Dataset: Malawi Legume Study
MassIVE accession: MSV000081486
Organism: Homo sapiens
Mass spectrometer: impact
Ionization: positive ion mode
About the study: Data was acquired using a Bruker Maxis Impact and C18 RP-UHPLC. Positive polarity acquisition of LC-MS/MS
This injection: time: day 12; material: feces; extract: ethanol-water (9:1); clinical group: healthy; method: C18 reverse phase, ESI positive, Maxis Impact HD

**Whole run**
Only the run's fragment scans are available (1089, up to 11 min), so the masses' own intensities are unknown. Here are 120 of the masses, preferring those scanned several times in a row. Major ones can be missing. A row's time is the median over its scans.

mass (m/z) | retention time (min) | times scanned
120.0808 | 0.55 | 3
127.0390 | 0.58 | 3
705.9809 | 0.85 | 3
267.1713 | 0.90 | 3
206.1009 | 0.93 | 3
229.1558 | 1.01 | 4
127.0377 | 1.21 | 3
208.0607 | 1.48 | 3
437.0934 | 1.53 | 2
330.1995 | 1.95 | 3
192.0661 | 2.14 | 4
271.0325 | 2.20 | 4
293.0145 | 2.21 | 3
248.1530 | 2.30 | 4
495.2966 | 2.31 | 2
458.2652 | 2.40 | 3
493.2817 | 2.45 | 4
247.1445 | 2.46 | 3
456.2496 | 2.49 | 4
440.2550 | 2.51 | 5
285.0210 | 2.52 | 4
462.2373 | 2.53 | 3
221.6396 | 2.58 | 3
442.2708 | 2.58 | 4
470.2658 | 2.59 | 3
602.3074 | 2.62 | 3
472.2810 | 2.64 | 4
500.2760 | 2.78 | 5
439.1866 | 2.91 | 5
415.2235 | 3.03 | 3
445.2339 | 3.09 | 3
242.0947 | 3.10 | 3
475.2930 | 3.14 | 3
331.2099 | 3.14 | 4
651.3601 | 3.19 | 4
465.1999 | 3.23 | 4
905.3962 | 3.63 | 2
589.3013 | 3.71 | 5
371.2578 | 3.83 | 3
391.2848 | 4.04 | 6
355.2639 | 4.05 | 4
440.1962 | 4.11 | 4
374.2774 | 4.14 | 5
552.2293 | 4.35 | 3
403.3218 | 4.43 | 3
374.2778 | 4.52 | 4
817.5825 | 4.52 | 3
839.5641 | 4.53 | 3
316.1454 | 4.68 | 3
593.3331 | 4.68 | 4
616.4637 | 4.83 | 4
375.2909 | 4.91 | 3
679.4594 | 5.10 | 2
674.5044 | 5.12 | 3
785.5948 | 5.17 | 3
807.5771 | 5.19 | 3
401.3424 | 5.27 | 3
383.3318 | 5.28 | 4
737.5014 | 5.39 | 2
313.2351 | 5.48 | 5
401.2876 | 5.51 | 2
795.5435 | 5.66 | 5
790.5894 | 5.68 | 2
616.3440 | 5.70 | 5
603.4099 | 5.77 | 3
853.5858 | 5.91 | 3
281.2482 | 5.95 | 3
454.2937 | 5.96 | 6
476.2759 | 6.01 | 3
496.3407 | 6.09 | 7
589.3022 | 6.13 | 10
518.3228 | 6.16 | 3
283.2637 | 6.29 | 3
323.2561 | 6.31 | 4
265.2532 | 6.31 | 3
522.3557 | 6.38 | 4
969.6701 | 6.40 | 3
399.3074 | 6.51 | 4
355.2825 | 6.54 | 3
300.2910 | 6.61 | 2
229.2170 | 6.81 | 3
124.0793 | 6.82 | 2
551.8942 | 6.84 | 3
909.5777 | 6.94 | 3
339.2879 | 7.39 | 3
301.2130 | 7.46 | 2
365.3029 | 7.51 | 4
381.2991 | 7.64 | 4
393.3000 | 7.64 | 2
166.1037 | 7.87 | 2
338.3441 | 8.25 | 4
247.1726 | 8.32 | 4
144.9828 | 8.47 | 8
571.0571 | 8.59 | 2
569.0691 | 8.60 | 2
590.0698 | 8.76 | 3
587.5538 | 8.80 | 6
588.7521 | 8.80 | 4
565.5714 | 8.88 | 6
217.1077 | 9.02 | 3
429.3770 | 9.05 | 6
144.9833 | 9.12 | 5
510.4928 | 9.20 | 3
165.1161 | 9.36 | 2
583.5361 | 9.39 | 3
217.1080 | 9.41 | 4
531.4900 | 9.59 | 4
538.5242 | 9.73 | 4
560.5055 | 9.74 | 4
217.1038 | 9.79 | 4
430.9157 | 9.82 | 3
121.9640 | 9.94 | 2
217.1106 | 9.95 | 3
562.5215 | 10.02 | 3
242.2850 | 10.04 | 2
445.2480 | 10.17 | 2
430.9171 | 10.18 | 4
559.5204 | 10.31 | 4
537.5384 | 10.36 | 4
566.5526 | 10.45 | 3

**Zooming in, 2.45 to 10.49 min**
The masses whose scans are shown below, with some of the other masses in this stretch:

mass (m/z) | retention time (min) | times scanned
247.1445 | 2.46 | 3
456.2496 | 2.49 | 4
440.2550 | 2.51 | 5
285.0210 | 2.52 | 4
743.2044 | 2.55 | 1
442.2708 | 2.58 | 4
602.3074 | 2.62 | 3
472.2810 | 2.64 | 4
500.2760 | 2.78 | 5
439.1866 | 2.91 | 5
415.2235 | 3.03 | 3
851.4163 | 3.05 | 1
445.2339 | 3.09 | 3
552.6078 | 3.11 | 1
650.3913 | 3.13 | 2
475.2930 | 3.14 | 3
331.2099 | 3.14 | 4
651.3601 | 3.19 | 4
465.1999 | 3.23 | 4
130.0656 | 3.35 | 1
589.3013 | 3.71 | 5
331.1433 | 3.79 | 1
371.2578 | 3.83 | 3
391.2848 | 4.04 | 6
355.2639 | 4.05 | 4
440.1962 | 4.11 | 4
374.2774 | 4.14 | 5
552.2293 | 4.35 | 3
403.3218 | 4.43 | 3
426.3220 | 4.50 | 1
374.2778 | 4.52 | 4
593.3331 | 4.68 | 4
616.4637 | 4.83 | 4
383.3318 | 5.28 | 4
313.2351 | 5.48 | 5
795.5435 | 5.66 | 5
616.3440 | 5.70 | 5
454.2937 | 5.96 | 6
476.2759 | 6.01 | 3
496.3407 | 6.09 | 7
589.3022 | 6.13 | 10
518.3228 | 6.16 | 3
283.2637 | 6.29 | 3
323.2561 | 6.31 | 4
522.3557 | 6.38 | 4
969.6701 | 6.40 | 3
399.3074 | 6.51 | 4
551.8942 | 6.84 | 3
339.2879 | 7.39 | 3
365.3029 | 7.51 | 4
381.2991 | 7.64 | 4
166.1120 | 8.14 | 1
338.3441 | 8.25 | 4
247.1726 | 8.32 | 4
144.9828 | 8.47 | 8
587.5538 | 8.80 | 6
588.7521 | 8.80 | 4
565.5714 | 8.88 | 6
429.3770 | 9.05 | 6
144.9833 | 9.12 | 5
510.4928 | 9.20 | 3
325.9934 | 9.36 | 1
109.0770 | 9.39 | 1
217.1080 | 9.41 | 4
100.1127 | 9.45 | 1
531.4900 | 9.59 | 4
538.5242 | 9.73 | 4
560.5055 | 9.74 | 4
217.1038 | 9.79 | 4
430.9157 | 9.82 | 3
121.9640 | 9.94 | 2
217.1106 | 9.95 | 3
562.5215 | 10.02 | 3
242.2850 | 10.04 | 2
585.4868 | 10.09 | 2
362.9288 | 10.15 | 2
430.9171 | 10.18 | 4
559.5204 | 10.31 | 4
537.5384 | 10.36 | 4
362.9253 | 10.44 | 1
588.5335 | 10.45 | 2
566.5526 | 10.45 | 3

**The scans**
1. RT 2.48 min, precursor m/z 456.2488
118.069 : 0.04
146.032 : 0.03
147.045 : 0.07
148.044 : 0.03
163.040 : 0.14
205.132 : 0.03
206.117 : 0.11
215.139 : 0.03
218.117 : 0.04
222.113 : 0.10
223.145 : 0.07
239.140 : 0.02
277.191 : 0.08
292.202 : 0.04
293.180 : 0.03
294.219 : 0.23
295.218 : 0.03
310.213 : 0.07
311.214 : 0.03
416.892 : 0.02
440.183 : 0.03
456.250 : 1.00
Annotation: C25H34N3O5+; most likely C25H33N3O5 as [M+H]+. No structure assigned.
Peak formulas, by exact mass:
m/z 147.045 C9H7O2+
m/z 163.040 C9H7O3+
m/z 205.132 C12H17N2O+
m/z 206.117 C12H16NO2+
m/z 215.139 C10H19N2O3+
m/z 218.117 C13H16NO2+
m/z 222.113 C12H16NO3+
m/z 223.145 C12H19N2O2+
m/z 239.140 C12H19N2O3+
m/z 277.191 C16H25N2O2+
m/z 292.202 C16H26N3O2+
m/z 294.219 C16H28N3O2+
m/z 295.218 C20H27N2+
m/z 310.213 C16H28N3O3+
m/z 456.250 precursor

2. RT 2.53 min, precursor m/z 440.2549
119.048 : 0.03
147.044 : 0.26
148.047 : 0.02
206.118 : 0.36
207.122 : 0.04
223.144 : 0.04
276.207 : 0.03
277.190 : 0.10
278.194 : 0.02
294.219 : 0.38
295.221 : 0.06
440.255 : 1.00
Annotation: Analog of Dicoumaroyl Spermidine (O=C(C=Cc1ccc(O)cc1)NCCCCNCCCNC(=O)C=Cc1ccc(O)cc1); mass difference +2.0157, +H2. Likely C25H33N3O4, observed as [M+H]+. Most simply two more hydrogens (a reduced form), position undetermined. Treat the relationship as a lead only.
Peak formulas, by exact mass:
m/z 147.044 C9H7O2+
m/z 206.118 C12H16NO2+
m/z 223.144 C12H19N2O2+
m/z 276.207 C16H26N3O+
m/z 277.190 C16H25N2O2+
m/z 294.219 C16H28N3O2+
m/z 440.255 precursor

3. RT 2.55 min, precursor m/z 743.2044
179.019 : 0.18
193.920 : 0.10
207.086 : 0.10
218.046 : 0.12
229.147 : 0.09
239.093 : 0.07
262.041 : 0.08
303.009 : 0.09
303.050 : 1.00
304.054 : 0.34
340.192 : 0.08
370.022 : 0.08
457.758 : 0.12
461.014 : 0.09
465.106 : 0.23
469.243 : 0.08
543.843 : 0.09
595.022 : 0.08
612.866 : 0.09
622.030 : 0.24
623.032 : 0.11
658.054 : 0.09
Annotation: The ion is C32H39O20+.
Peak formulas, by exact mass:
m/z 179.019 C5H7O7+
m/z 207.086 C8H15O6+
m/z 239.093 C12H15O5+
m/z 303.050 C15H11O7+

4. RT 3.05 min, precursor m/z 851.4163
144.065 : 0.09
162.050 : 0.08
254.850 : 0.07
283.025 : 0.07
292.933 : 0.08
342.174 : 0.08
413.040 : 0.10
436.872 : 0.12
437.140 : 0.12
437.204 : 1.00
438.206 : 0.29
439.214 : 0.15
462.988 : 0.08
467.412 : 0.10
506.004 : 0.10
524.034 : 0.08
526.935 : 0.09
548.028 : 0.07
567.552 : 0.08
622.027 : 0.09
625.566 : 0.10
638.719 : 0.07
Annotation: C46H60N4NaO10+; most likely C23H30N2O5 as [2M+Na]+. No structure assigned. This ion alone may not settle the call.
Peak formulas, by exact mass:
m/z 144.065 C6H10NO3+
m/z 162.050 C4H8N3O4+
m/z 342.174 C13H28NO9+

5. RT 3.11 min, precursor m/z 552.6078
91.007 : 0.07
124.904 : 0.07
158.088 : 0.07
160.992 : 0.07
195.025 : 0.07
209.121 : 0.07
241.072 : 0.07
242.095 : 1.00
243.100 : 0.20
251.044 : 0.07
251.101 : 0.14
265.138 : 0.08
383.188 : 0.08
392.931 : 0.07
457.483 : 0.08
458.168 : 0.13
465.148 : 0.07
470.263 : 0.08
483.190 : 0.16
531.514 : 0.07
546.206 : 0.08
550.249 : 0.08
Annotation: Tentative composition C37H78NO+.

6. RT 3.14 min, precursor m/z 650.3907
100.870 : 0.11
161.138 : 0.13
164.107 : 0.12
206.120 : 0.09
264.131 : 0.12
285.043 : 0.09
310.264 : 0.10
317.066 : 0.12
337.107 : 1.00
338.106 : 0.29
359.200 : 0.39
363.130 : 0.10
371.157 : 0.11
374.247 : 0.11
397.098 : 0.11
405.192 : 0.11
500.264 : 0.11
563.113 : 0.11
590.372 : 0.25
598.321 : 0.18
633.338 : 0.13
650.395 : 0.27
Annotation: Neutral losses: C2H4O2 to 590.372. Formula: undetermined. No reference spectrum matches.

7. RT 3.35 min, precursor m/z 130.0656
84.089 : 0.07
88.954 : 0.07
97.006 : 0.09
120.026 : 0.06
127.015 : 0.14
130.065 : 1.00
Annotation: Tentative composition C9H8N+.

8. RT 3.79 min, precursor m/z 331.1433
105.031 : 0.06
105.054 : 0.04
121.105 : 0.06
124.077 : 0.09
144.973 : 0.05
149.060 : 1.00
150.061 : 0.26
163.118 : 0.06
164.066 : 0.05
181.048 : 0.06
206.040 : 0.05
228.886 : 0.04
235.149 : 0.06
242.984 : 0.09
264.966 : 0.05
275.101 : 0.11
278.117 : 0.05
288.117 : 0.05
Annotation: Tentative composition C19H20N2NaO2+. This ion alone may not settle the call.
Peak formulas, by exact mass:
m/z 105.031 C5H6NaO+
m/z 124.077 C7H10NO+
m/z 149.060 C9H9O2+
m/z 235.149 C18H19+ (loss of CHN2NaO2)

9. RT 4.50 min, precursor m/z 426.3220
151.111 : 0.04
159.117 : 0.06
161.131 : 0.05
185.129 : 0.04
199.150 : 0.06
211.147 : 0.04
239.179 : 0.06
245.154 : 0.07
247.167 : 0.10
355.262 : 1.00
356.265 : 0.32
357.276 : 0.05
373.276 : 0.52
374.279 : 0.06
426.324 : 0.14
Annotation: C24H44NO5+; most likely C24H40O5 as [M+NH4]+. No structure assigned. This scan alone may not settle the call.
Possible structures for C24H40O5 [M+NH4]+ (probability):
Muricholic acid, CC(CCC(=O)O)C1CCC2C3C(O)C(O)C4CC(O)CCC4(C)C3CCC12C 24%
1,3,12-Trihydroxycholan-24-oic acid, CC(CCC(=O)O)C1CCC2C3CCC4CC(O)CC(O)C4(C)C3CC(O)C12C 7%
cholic acid, CC(CCC(=O)O)C1CCC2C3C(O)CC4CC(O)CCC4(C)C3CC(O)C12C 7%
1beta,3alpha,7alpha-Trihydroxy-5beta-cholan-24-oic Acid, CC(CCC(=O)O)C1CCC2C3C(O)CC4CC(O)CC(O)C4(C)C3CCC12C 3%
something else 59%
Peak formulas, by exact mass:
m/z 151.111 C10H15O+
m/z 159.117 C12H15+
m/z 211.147 C16H19+
m/z 355.262 C24H35O2+
m/z 373.276 C24H37O3+ (loss of 2 H2O + NH3)
m/z 426.324 precursor

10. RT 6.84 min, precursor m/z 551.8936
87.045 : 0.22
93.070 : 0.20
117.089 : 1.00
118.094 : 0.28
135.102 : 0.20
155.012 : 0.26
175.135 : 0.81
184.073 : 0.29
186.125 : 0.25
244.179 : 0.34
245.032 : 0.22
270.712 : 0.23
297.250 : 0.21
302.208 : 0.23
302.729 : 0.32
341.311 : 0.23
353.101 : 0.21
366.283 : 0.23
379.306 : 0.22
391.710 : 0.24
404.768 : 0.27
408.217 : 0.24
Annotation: Small ions: 135.102 C6H15O3+, 93.070 C7H9+, 87.045 C4H7O2+. Formula: undetermined. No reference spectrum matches.

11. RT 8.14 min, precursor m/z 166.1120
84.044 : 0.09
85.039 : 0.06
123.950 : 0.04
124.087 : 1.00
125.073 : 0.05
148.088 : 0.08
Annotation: Formula: undetermined. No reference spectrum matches.

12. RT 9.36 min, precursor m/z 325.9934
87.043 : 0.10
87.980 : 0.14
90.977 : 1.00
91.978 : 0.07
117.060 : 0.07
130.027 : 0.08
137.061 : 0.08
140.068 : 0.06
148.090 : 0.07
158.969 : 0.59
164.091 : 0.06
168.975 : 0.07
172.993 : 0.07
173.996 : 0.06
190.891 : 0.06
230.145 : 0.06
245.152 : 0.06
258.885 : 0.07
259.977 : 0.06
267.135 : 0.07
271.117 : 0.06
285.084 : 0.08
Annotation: Small ions: 87.043 C4H7O2+. Formula: undetermined. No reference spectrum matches.

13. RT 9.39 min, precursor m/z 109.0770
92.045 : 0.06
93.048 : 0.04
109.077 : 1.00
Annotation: The ion is C6H9N2+. This scan alone may not settle the call.

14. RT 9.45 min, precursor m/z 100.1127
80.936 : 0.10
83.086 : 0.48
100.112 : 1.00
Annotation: The ion is C6H14N+. This scan alone may not settle the call.
Peak formulas, by exact mass:
m/z 83.086 C6H11+ (loss of NH3)
m/z 100.112 precursor

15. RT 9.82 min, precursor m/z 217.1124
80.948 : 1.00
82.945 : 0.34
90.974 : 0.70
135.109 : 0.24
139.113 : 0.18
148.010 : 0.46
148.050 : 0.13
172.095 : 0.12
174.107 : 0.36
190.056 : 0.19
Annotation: Neutral losses: HNCO to 174.107. Small ions: 139.113 C9H15O+. Formula: undetermined. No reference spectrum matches.

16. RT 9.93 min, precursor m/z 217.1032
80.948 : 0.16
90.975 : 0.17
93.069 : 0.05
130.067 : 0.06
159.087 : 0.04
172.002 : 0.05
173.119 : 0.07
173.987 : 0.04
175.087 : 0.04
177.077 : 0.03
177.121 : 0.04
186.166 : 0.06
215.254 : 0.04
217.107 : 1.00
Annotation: Reads as inorganic or metal-containing ion. This scan alone may not settle the call.

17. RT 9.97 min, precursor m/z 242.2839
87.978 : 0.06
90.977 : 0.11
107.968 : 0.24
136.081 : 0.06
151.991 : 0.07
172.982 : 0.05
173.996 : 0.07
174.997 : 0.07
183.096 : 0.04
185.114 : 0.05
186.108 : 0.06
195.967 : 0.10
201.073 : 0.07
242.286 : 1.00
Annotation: Tentative composition C16H36N+.

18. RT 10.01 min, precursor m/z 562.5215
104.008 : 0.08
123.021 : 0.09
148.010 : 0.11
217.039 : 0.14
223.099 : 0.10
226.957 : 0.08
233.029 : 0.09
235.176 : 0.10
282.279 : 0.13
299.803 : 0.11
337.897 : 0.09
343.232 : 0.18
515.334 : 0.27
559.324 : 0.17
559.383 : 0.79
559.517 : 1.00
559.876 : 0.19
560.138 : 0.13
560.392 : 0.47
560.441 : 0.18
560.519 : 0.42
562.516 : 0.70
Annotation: Tentative composition C36H68NO3+. This scan alone may not settle the call. Much of the strong signal is not assigned to this ion.

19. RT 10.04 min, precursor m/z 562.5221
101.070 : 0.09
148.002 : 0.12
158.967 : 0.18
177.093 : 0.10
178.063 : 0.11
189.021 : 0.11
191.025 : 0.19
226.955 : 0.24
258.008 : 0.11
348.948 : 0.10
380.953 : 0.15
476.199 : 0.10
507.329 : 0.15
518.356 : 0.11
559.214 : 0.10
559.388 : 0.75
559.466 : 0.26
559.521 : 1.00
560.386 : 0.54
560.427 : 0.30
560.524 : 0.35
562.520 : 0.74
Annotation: Tentative composition C36H68NO3+. This scan alone may not settle the call. Much of the strong signal is not assigned to this ion.

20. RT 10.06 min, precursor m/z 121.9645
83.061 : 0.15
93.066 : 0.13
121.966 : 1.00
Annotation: Reads as inorganic or metal-containing ion. This scan alone may not settle the call.

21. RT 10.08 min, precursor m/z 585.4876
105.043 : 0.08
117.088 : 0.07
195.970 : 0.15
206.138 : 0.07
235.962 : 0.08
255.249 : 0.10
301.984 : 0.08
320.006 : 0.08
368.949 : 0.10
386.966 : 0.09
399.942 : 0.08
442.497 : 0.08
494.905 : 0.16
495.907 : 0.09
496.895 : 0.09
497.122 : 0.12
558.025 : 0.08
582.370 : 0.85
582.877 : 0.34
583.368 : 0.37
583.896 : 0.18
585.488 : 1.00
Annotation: Tentative composition C36H66NaO4+. This scan alone may not settle the call. Much of the strong signal is not assigned to this ion.

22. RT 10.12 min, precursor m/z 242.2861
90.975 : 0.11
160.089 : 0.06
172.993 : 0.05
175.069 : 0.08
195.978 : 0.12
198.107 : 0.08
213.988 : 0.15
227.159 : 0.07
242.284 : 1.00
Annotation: Tentative composition C16H36N+. This scan alone may not settle the call.

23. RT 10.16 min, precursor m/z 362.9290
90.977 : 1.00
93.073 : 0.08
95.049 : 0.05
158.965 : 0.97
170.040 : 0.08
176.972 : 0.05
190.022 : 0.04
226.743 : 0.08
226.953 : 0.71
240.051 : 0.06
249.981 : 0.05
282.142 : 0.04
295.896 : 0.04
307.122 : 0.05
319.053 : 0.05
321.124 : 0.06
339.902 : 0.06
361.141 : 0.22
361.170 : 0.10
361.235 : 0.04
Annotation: Reads as salt cluster ion.

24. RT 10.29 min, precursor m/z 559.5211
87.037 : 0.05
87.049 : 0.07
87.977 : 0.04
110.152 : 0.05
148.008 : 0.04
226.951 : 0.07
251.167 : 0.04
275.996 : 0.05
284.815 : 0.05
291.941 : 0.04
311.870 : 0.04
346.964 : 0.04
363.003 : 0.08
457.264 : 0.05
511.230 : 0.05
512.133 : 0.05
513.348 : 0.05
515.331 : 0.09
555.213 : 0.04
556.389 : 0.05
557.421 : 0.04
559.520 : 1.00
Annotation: Tentative composition C34H68N2NaO2+. This ion alone may not settle the call.

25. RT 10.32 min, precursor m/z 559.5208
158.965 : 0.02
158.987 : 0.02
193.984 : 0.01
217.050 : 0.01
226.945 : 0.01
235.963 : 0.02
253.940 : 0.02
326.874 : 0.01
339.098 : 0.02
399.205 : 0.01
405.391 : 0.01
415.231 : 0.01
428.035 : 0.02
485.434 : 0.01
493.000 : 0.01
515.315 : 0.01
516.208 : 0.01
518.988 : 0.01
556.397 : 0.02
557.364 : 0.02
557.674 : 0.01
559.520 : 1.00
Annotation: Tentative composition C34H68N2NaO2+. This ion alone may not settle the call.

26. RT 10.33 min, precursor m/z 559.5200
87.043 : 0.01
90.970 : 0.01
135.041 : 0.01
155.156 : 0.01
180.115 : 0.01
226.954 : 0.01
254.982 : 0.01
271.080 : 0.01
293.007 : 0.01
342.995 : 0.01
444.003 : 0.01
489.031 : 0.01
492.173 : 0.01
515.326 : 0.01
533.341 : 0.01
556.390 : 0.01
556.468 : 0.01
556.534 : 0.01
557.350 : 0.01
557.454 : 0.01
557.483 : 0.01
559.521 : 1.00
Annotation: Tentative composition C34H68N2NaO2+. This ion alone may not settle the call.

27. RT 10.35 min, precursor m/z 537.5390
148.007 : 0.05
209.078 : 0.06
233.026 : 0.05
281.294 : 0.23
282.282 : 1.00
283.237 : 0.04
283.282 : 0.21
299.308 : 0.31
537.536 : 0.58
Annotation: [M+H]+ of C34H68N2O2; a weak lead is N-[2-(hexadecanoylamino)ethyl]hexadecanamide, CCCCCCCCCCCCCCCC(=O)NCCNC(=O)CCCCCCCCCCCCCCC or something close to it.
Peak formulas, by exact mass:
m/z 281.294 C18H37N2+
m/z 282.282 C18H36NO+
m/z 283.237 C16H31N2O2+
m/z 299.308 C18H39N2O+
m/z 537.536 precursor

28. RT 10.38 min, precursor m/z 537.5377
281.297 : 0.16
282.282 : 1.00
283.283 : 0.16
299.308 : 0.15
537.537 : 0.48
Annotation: The ion is C34H69N2O2+. This scan alone may not settle the call.

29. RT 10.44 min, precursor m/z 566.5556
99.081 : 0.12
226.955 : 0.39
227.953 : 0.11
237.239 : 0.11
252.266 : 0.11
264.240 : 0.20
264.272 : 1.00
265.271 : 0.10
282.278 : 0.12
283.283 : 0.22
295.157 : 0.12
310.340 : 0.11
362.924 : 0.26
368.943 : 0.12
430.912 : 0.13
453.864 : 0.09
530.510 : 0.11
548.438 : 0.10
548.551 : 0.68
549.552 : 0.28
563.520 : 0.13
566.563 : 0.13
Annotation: The ion is C36H72NO3+. This scan alone may not settle the call. Much of the strong signal is not assigned to this ion.

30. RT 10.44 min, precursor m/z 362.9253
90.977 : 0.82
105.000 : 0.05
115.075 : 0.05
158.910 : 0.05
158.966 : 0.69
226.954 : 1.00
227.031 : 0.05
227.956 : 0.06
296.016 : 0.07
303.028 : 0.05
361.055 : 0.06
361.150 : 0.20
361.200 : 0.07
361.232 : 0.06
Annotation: Reads as salt cluster ion.

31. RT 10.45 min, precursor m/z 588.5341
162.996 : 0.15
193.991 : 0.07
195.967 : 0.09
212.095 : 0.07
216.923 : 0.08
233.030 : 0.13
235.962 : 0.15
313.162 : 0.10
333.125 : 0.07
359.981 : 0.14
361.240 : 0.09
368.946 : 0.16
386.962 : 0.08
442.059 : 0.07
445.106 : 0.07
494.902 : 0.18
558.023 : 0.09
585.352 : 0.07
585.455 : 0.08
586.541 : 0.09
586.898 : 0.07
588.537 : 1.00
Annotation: Tentative composition C38H70NO3+. This scan alone may not settle the call.

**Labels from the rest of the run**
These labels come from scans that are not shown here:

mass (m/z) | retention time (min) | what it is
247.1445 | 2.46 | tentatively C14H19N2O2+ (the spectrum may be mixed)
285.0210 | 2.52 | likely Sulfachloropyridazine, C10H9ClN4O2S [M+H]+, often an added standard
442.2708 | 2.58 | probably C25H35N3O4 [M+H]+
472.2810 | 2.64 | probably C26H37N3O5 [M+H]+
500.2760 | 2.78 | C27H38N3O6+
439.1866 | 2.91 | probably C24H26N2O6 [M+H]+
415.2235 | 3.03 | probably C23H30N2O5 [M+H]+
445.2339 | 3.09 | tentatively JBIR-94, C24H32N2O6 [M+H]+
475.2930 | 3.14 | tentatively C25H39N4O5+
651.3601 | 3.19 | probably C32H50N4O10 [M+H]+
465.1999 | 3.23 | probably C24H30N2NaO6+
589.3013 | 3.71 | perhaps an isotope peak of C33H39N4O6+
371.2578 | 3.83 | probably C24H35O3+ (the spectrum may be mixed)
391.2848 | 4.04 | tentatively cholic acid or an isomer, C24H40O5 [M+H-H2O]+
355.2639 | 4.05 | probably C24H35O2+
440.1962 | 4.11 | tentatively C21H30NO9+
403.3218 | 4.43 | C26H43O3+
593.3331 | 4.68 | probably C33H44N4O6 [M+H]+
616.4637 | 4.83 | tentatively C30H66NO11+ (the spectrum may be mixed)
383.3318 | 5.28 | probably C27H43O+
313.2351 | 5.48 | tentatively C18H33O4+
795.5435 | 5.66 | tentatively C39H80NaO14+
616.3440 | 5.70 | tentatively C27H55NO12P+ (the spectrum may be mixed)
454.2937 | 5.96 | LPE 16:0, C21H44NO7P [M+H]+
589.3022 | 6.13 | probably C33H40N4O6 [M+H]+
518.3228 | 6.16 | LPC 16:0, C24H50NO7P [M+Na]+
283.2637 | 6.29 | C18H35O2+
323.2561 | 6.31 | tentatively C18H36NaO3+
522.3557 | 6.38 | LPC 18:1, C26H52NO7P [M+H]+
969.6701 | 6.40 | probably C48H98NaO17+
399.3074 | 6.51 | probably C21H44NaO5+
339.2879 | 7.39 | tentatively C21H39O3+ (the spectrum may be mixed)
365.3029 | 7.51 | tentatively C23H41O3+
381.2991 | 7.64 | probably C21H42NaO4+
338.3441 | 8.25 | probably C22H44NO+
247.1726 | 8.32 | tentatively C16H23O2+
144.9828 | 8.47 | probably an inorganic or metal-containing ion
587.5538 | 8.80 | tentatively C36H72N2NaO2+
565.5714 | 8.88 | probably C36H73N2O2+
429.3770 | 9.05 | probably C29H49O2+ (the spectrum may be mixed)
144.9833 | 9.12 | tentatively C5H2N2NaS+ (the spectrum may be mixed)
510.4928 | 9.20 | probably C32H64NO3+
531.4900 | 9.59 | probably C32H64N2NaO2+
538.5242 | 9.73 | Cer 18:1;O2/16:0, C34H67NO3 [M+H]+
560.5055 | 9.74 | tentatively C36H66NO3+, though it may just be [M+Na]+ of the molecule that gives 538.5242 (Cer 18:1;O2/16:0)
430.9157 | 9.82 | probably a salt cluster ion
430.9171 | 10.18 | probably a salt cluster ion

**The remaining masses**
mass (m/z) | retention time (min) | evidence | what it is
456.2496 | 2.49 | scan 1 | probably C25H33N3O5 [M+H]+
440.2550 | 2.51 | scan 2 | probably C25H33N3O4 [M+H]+
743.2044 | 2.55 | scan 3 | C32H39O20+
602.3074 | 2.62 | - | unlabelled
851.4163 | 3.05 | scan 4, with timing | probably [2M+Na]+ of the molecule that gives 415.2235 (C23H30N2O5)
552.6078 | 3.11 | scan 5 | tentatively C37H78NO+
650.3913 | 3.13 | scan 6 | unlabelled
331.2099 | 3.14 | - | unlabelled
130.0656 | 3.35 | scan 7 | tentatively C9H8N+
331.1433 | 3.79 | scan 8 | tentatively C19H20N2NaO2+
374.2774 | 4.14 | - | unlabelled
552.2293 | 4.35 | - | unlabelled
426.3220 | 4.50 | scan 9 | probably C24H40O5 [M+NH4]+
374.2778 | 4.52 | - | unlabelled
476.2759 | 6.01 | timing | probably [M+Na]+ of the molecule that gives 454.2937 (LPE 16:0)
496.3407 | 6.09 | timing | probably [M+H]+ of the molecule that gives 518.3228 (LPC 16:0)
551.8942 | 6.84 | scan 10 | unlabelled
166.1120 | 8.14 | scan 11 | unlabelled
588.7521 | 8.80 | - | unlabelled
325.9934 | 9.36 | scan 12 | unlabelled
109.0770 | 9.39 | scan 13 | probably C6H9N2+
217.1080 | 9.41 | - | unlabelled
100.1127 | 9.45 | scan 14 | probably C6H14N+
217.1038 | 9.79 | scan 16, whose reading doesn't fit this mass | unlabelled
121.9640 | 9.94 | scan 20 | probably an inorganic or metal-containing ion
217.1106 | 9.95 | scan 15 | unlabelled
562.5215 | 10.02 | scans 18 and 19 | tentatively C36H68NO3+ (the spectrum may be mixed)
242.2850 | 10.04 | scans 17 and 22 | tentatively C16H36N+
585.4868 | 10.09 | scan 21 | tentatively C36H66NaO4+ (the spectrum may be mixed)
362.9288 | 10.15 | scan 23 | probably a salt cluster ion
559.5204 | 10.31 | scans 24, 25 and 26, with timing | probably [M+Na]+ of the molecule that gives 537.5384 (tentatively N-[2-(hexadecanoylamino)ethyl]hexadecanamide or an isomer), usually a lab contaminant
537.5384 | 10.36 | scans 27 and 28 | tentatively N-[2-(hexadecanoylamino)ethyl]hexadecanamide or an isomer, C34H68N2O2 [M+H]+, usually a lab contaminant
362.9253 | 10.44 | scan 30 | probably a salt cluster ion
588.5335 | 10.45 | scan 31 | tentatively C38H70NO3+
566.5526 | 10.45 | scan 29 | probably C36H72NO3+ (the spectrum may be mixed)

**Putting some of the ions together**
- At 3.03 min, 2 masses probably come from one molecule, C23H30N2O5: 415.2235 [M+H]+ and 851.4163 [2M+Na]+.
- At 5.96 min, 2 masses probably come from one molecule, LPE 16:0 (C21H44NO7P): 454.2937 [M+H]+ and 476.2759 [M+Na]+.
- At 6.16 min, 2 masses probably come from one molecule, LPC 16:0 (C24H50NO7P): 518.3228 [M+Na]+ and 496.3407 [M+H]+.
- At 10.36 min, 2 masses probably come from one molecule, tentatively N-[2-(hexadecanoylamino)ethyl]hexadecanamide or an isomer (C34H68N2O2), usually a lab contaminant: 537.5384 [M+H]+ and 559.5204 [M+Na]+.